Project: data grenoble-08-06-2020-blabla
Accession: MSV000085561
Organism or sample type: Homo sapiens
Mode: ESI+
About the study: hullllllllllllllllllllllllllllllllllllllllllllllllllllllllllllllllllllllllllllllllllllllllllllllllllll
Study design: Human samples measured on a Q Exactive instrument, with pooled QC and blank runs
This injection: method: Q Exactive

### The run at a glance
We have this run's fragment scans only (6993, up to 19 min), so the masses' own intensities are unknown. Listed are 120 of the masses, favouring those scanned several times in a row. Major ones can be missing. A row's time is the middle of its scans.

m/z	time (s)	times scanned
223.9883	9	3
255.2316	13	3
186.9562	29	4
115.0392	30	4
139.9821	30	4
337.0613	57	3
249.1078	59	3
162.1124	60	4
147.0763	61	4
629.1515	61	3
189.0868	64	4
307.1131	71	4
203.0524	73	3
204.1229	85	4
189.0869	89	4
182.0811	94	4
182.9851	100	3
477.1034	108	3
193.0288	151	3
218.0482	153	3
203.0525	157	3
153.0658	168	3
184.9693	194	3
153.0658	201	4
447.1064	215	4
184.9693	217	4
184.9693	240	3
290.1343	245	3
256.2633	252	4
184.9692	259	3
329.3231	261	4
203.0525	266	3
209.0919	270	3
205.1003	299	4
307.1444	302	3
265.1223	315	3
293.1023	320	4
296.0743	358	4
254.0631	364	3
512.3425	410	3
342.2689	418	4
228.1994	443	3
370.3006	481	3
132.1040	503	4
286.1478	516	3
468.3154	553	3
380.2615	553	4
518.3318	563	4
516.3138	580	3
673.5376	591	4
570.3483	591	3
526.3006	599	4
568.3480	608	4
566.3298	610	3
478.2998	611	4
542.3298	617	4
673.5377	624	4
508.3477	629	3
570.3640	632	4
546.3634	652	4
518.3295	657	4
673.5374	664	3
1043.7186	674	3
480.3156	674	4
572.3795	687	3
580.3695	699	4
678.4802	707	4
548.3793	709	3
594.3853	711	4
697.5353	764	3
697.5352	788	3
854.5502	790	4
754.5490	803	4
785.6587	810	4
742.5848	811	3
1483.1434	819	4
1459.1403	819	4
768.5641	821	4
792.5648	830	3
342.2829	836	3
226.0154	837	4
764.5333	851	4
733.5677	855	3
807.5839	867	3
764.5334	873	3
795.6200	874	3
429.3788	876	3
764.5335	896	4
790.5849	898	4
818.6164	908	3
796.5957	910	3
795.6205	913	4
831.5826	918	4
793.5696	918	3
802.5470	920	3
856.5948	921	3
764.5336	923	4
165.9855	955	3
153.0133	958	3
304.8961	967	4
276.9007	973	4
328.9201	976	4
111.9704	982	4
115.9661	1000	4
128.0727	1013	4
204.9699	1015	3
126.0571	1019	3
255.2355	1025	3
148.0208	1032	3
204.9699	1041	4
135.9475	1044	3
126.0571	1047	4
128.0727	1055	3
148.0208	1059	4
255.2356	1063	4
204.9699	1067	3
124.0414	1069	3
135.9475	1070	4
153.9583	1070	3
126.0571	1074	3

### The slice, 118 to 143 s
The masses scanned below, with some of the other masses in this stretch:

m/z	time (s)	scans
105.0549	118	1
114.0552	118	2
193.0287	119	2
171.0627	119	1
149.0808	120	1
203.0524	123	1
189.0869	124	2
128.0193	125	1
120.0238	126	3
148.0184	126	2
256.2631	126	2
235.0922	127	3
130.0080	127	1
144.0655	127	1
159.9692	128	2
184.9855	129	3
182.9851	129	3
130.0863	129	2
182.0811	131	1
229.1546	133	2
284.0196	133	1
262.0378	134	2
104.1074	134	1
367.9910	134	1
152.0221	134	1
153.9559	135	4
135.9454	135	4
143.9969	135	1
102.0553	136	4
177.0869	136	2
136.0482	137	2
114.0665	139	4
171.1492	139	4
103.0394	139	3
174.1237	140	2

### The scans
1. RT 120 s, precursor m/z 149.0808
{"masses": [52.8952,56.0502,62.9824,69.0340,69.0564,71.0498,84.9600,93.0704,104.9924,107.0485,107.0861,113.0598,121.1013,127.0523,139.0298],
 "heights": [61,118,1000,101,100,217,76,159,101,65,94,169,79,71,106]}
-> Neutral losses: 2 H2O to 113.0598. Ion C6H13O4+, likely [M+H]+ of C6H12O4; structure open.

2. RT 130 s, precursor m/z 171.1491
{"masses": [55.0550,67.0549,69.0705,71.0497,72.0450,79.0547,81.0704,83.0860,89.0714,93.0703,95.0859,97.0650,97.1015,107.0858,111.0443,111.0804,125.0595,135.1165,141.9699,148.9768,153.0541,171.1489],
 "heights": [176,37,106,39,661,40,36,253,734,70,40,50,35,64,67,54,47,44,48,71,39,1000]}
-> Peaks explained: 89.0714 C3H9N2O+, 83.0860 C6H11+, 72.0450 C3H6NO+, 55.0550 C4H7+. Ion C9H19N2O+, likely [M+H]+ of C9H18N2O; structure open. Confidence 0.88.
Possible structures for C9H18N2O [M+H]+ (probability): 3-Cyclohexyl-1,1-dimethylurea, CN(C)C(=O)NC1CCCCC1 (0.47); other (0.53)

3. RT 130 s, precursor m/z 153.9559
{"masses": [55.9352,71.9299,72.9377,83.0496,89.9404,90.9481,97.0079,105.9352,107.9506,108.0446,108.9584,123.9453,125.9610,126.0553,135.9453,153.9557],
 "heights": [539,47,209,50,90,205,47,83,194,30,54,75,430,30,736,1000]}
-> Reads as iron adduct ion (FeC2H5NO2Na+). Confidence 0.97.

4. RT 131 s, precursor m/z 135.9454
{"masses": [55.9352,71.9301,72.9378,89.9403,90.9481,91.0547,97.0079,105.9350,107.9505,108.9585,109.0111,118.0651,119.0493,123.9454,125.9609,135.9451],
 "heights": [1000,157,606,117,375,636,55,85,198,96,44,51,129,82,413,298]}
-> Likely inorganic or metal-containing ion. Confidence 0.80.

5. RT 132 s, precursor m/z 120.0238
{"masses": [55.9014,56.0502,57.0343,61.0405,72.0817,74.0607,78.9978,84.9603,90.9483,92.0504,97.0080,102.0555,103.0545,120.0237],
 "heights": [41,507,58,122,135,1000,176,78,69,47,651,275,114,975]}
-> Not annotated.

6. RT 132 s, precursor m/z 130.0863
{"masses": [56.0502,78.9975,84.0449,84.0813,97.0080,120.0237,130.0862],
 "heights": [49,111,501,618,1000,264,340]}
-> Neutral losses: CH2O2 to 84.0813, C2H6O to 84.0449. Assigned ions: 84.0813 C5H10N+, 84.0449 C4H6NO+, 56.0502 C3H6N+. Composition C6H12NO2+; not identified further.

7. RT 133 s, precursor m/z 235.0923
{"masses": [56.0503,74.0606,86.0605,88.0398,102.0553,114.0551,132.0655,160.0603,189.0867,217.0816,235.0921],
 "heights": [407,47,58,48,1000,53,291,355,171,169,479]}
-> Neutral losses: H2O to 217.0816, CH2O2 to 189.0867, C2H5NO2 to 160.0603. Likely Ethylenediaminetriacetic acid, O=C(O)CNCCN(CC(=O)O)CC(=O)O (C8H14N2O6, [M+H]+). Confidence 0.71.
Possible structures for C8H14N2O6 [M+H]+ (probability): Ethylenediaminetriacetic acid, O=C(O)CNCCN(CC(=O)O)CC(=O)O (0.71); other (0.29)

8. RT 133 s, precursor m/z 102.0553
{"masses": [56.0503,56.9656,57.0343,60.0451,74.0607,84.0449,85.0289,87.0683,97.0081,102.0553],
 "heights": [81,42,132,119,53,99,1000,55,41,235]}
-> Neutral losses: NH3 to 85.0289, C2H2O to 60.0451, CH3NO to 57.0343. Ion C4H8NO2+, likely [M+H]+ of C4H7NO2; structure open. Confidence 0.75.
Possible structures for C4H7NO2 [M+H]+ (probability): Acetoacetamide, CC(=O)CC(N)=O (0.27); other (0.73)

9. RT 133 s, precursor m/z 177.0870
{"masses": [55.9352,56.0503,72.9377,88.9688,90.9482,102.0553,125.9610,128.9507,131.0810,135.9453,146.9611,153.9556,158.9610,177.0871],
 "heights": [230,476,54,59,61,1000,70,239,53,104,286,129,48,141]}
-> Neutral losses: C2H5NO2 to 102.0553. Fragment formulas: 131.0810 C5H11N2O2+, 102.0553 C4H8NO2+, 56.0503 C3H6N+. Likely Ethylenediaminediacetic acid, O=C(O)CNCCNCC(=O)O (C6H12N2O4, [M+H]+). Confidence 0.71. Class: Carboxylic acids and derivatives.
Possible structures for C6H12N2O4 [M+H]+ (probability): Ethylenediaminediacetic acid, O=C(O)CNCCNCC(=O)O (0.71); 2-amino-4-(2-aminoacetyl)oxybutanoic acid, NCC(=O)OCCC(N)C(=O)O (0.05); other (0.24)

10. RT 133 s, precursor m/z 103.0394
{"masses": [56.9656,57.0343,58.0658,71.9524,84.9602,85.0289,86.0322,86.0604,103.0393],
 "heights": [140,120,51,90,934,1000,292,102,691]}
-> Neutral losses: H2O to 85.0289, CH2O2 to 57.0343. Assigned ions: 85.0289 C4H5O2+, 57.0343 C3H5O+. Ion C4H7O3+, likely [M+H]+ of C4H6O3; structure open.

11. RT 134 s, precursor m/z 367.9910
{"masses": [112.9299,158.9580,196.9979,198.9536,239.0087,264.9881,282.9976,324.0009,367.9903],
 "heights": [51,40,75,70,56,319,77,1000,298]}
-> Reads as iron adduct ion (FeC9H14NO11+). Confidence 0.80.

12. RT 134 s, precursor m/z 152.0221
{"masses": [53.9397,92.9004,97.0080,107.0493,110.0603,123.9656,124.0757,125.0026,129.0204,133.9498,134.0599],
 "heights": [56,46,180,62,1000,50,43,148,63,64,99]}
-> Best ion formula, uncertain: C4H7KN3O+. This ion alone may not settle the call. Much of the strong signal is not assigned to this ion.

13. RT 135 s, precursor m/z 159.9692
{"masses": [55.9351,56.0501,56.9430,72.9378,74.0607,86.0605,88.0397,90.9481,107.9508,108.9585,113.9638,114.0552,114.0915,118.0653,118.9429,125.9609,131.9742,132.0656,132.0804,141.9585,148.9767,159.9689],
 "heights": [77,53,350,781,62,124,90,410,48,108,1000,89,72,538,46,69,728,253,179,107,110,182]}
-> Likely inorganic or metal-containing ion. Confidence 0.80.

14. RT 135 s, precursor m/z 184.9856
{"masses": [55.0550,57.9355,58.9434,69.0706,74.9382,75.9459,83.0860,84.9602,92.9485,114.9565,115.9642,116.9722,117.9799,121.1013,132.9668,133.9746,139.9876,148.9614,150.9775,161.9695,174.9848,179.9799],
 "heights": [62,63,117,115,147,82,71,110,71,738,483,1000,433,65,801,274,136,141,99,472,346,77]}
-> Likely inorganic or metal-containing ion. Confidence 0.80.

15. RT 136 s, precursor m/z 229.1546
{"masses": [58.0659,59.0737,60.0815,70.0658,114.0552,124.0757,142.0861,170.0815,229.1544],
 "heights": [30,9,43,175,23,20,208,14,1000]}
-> Fragment formulas: 142.0861 C7H12NO2+, 70.0658 C4H8N+, 60.0815 C3H10N+, 58.0659 C3H8N+. Likely Tmap, CC(C(=O)N1CCCC1C(=O)[O-])[N+](C)(C)C (C11H21N2O3, [M]+). Confidence 0.70.
Possible structures for C11H20N2O3 [M]+ (probability): Tmap, CC(C(=O)N1CCCC1C(=O)[O-])[N+](C)(C)C (0.70); other (0.30)

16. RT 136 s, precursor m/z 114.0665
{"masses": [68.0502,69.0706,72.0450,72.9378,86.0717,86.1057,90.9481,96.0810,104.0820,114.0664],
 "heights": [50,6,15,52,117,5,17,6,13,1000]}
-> Neutral losses: CO to 86.0717. Peaks explained: 86.0717 C3H8N3+, 72.0450 C3H6NO+. Tentatively Creatinine, CN1CC(=O)NC1=N (C4H7N3O, [M+H]+).

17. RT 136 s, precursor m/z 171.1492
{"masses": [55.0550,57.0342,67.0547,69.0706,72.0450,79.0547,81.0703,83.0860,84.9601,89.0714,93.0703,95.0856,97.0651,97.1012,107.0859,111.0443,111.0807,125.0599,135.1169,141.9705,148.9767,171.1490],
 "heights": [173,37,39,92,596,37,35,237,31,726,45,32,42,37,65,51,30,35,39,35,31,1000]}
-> Assigned ions: 89.0714 C3H9N2O+, 83.0860 C6H11+, 72.0450 C3H6NO+, 55.0550 C4H7+. Ion C9H19N2O+, likely [M+H]+ of C9H18N2O; structure open. Confidence 0.89.
Possible structures for C9H18N2O [M+H]+ (probability): 3-Cyclohexyl-1,1-dimethylurea, CN(C)C(=O)NC1CCCCC1 (0.48); other (0.52)

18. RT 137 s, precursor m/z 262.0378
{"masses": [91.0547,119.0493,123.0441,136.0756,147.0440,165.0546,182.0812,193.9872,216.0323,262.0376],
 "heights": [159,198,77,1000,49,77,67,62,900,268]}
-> Neutral losses: CH2O2 to 216.0323. Assigned ions: 216.0323 C8H10NO4S+, 136.0756 C8H10NO+, 119.0493 C8H7O+. Likely tyrosine O-sulfate, NC(Cc1ccc(OS(=O)(=O)O)cc1)C(=O)O (C9H11NO6S, [M+H]+). Confidence 0.77.
Possible structures for C9H11NO6S [M+H]+ (probability): tyrosine O-sulfate, NC(Cc1ccc(OS(=O)(=O)O)cc1)C(=O)O (0.77); other (0.23)

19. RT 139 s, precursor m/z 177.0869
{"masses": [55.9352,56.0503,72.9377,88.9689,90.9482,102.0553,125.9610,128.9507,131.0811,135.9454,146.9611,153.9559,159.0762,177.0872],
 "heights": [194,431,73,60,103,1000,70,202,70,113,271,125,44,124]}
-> Neutral losses: C2H5NO2 to 102.0553. Assigned ions: 159.0762 C6H11N2O3+, 131.0811 C5H11N2O2+, 102.0553 C4H8NO2+, 56.0503 C3H6N+. Likely Ethylenediaminediacetic acid, O=C(O)CNCCNCC(=O)O (C6H12N2O4, [M+H]+). Confidence 0.71.
Possible structures for C6H12N2O4 [M+H]+ (probability): Ethylenediaminediacetic acid, O=C(O)CNCCNCC(=O)O (0.71); 2-amino-4-(2-aminoacetyl)oxybutanoic acid, NCC(=O)OCCC(N)C(=O)O (0.05); other (0.24)

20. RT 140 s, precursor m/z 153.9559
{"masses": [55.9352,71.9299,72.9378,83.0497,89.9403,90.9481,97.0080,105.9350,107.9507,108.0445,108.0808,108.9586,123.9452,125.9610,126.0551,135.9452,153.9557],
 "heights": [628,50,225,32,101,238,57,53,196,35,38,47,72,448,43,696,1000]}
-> Reads as iron adduct ion (FeC2H5NO2Na+). Confidence 0.97.

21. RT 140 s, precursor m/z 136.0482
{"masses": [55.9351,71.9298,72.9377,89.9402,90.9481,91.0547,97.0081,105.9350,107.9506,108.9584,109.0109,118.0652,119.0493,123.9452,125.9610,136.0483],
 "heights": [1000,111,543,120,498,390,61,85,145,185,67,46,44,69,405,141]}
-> Composition C4H7N3NaO+; not identified further. This ion alone may not settle the call.

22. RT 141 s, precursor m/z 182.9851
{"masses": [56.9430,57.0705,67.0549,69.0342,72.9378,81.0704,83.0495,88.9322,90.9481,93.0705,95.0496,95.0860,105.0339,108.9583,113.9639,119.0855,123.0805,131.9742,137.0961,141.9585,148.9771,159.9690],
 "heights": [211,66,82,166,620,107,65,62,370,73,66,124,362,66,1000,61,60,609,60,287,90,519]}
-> Likely inorganic or metal-containing ion. This scan alone may not settle the call. Confidence 0.78.

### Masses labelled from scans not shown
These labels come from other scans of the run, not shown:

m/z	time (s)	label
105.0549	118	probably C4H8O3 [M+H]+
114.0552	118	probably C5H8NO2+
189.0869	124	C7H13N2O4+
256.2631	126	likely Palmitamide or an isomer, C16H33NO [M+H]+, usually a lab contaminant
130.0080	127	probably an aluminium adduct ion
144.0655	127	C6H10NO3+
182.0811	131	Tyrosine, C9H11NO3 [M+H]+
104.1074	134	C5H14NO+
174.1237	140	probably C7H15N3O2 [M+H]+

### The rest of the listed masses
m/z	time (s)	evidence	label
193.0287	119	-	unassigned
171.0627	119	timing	probably [M+Na]+ of the molecule that gives 149.0808 (C6H12O4)
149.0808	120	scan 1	probably C6H12O4 [M+H]+
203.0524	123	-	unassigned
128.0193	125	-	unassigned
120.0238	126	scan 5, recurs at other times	unassigned (perhaps background, or a peak's tail)
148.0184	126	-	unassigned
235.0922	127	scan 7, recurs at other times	likely Ethylenediaminetriacetic acid, C8H14N2O6 [M+H]+ (perhaps background, or a peak's tail)
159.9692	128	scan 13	probably an inorganic or metal-containing ion
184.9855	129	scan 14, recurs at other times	probably an inorganic or metal-containing ion (perhaps background, or a peak's tail)
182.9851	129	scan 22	probably an inorganic or metal-containing ion
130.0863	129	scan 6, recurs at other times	probably C6H12NO2+ (perhaps background, or a peak's tail)
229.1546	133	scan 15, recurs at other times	likely Tmap, C11H21N2O3 [M]+ (perhaps background, or a peak's tail)
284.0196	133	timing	probably [M+Na]+ of the molecule that gives 262.0378 (likely tyrosine O-sulfate)
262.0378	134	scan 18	likely tyrosine O-sulfate, C9H11NO6S [M+H]+
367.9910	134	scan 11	probably an iron adduct ion
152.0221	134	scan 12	tentatively C4H7KN3O+ (the spectrum may be mixed)
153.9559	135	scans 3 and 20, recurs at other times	probably an iron adduct ion (perhaps background, or a peak's tail)
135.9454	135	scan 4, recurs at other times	probably an inorganic or metal-containing ion (perhaps background, or a peak's tail)
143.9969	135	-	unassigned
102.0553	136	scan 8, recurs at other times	probably C4H7NO2 [M+H]+ (perhaps background, or a peak's tail)
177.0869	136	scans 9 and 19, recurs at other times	likely Ethylenediaminediacetic acid, C6H12N2O4 [M+H]+ (perhaps background, or a peak's tail)
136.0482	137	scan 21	probably C4H7N3NaO+
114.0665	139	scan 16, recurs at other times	tentatively Creatinine, C4H7N3O [M+H]+ (perhaps background, or a peak's tail)
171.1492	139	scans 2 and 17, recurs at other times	probably C9H18N2O [M+H]+ (perhaps background, or a peak's tail)
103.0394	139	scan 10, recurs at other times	probably C4H6O3 [M+H]+ (perhaps background, or a peak's tail)

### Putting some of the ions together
- At 120 s, 2 masses probably come from one molecule, C6H12O4: 149.0808 [M+H]+ and 171.0627 [M+Na]+.
- At 134 s, 2 masses probably come from one molecule, likely tyrosine O-sulfate (C9H11NO6S): 262.0378 [M+H]+ and 284.0196 [M+Na]+.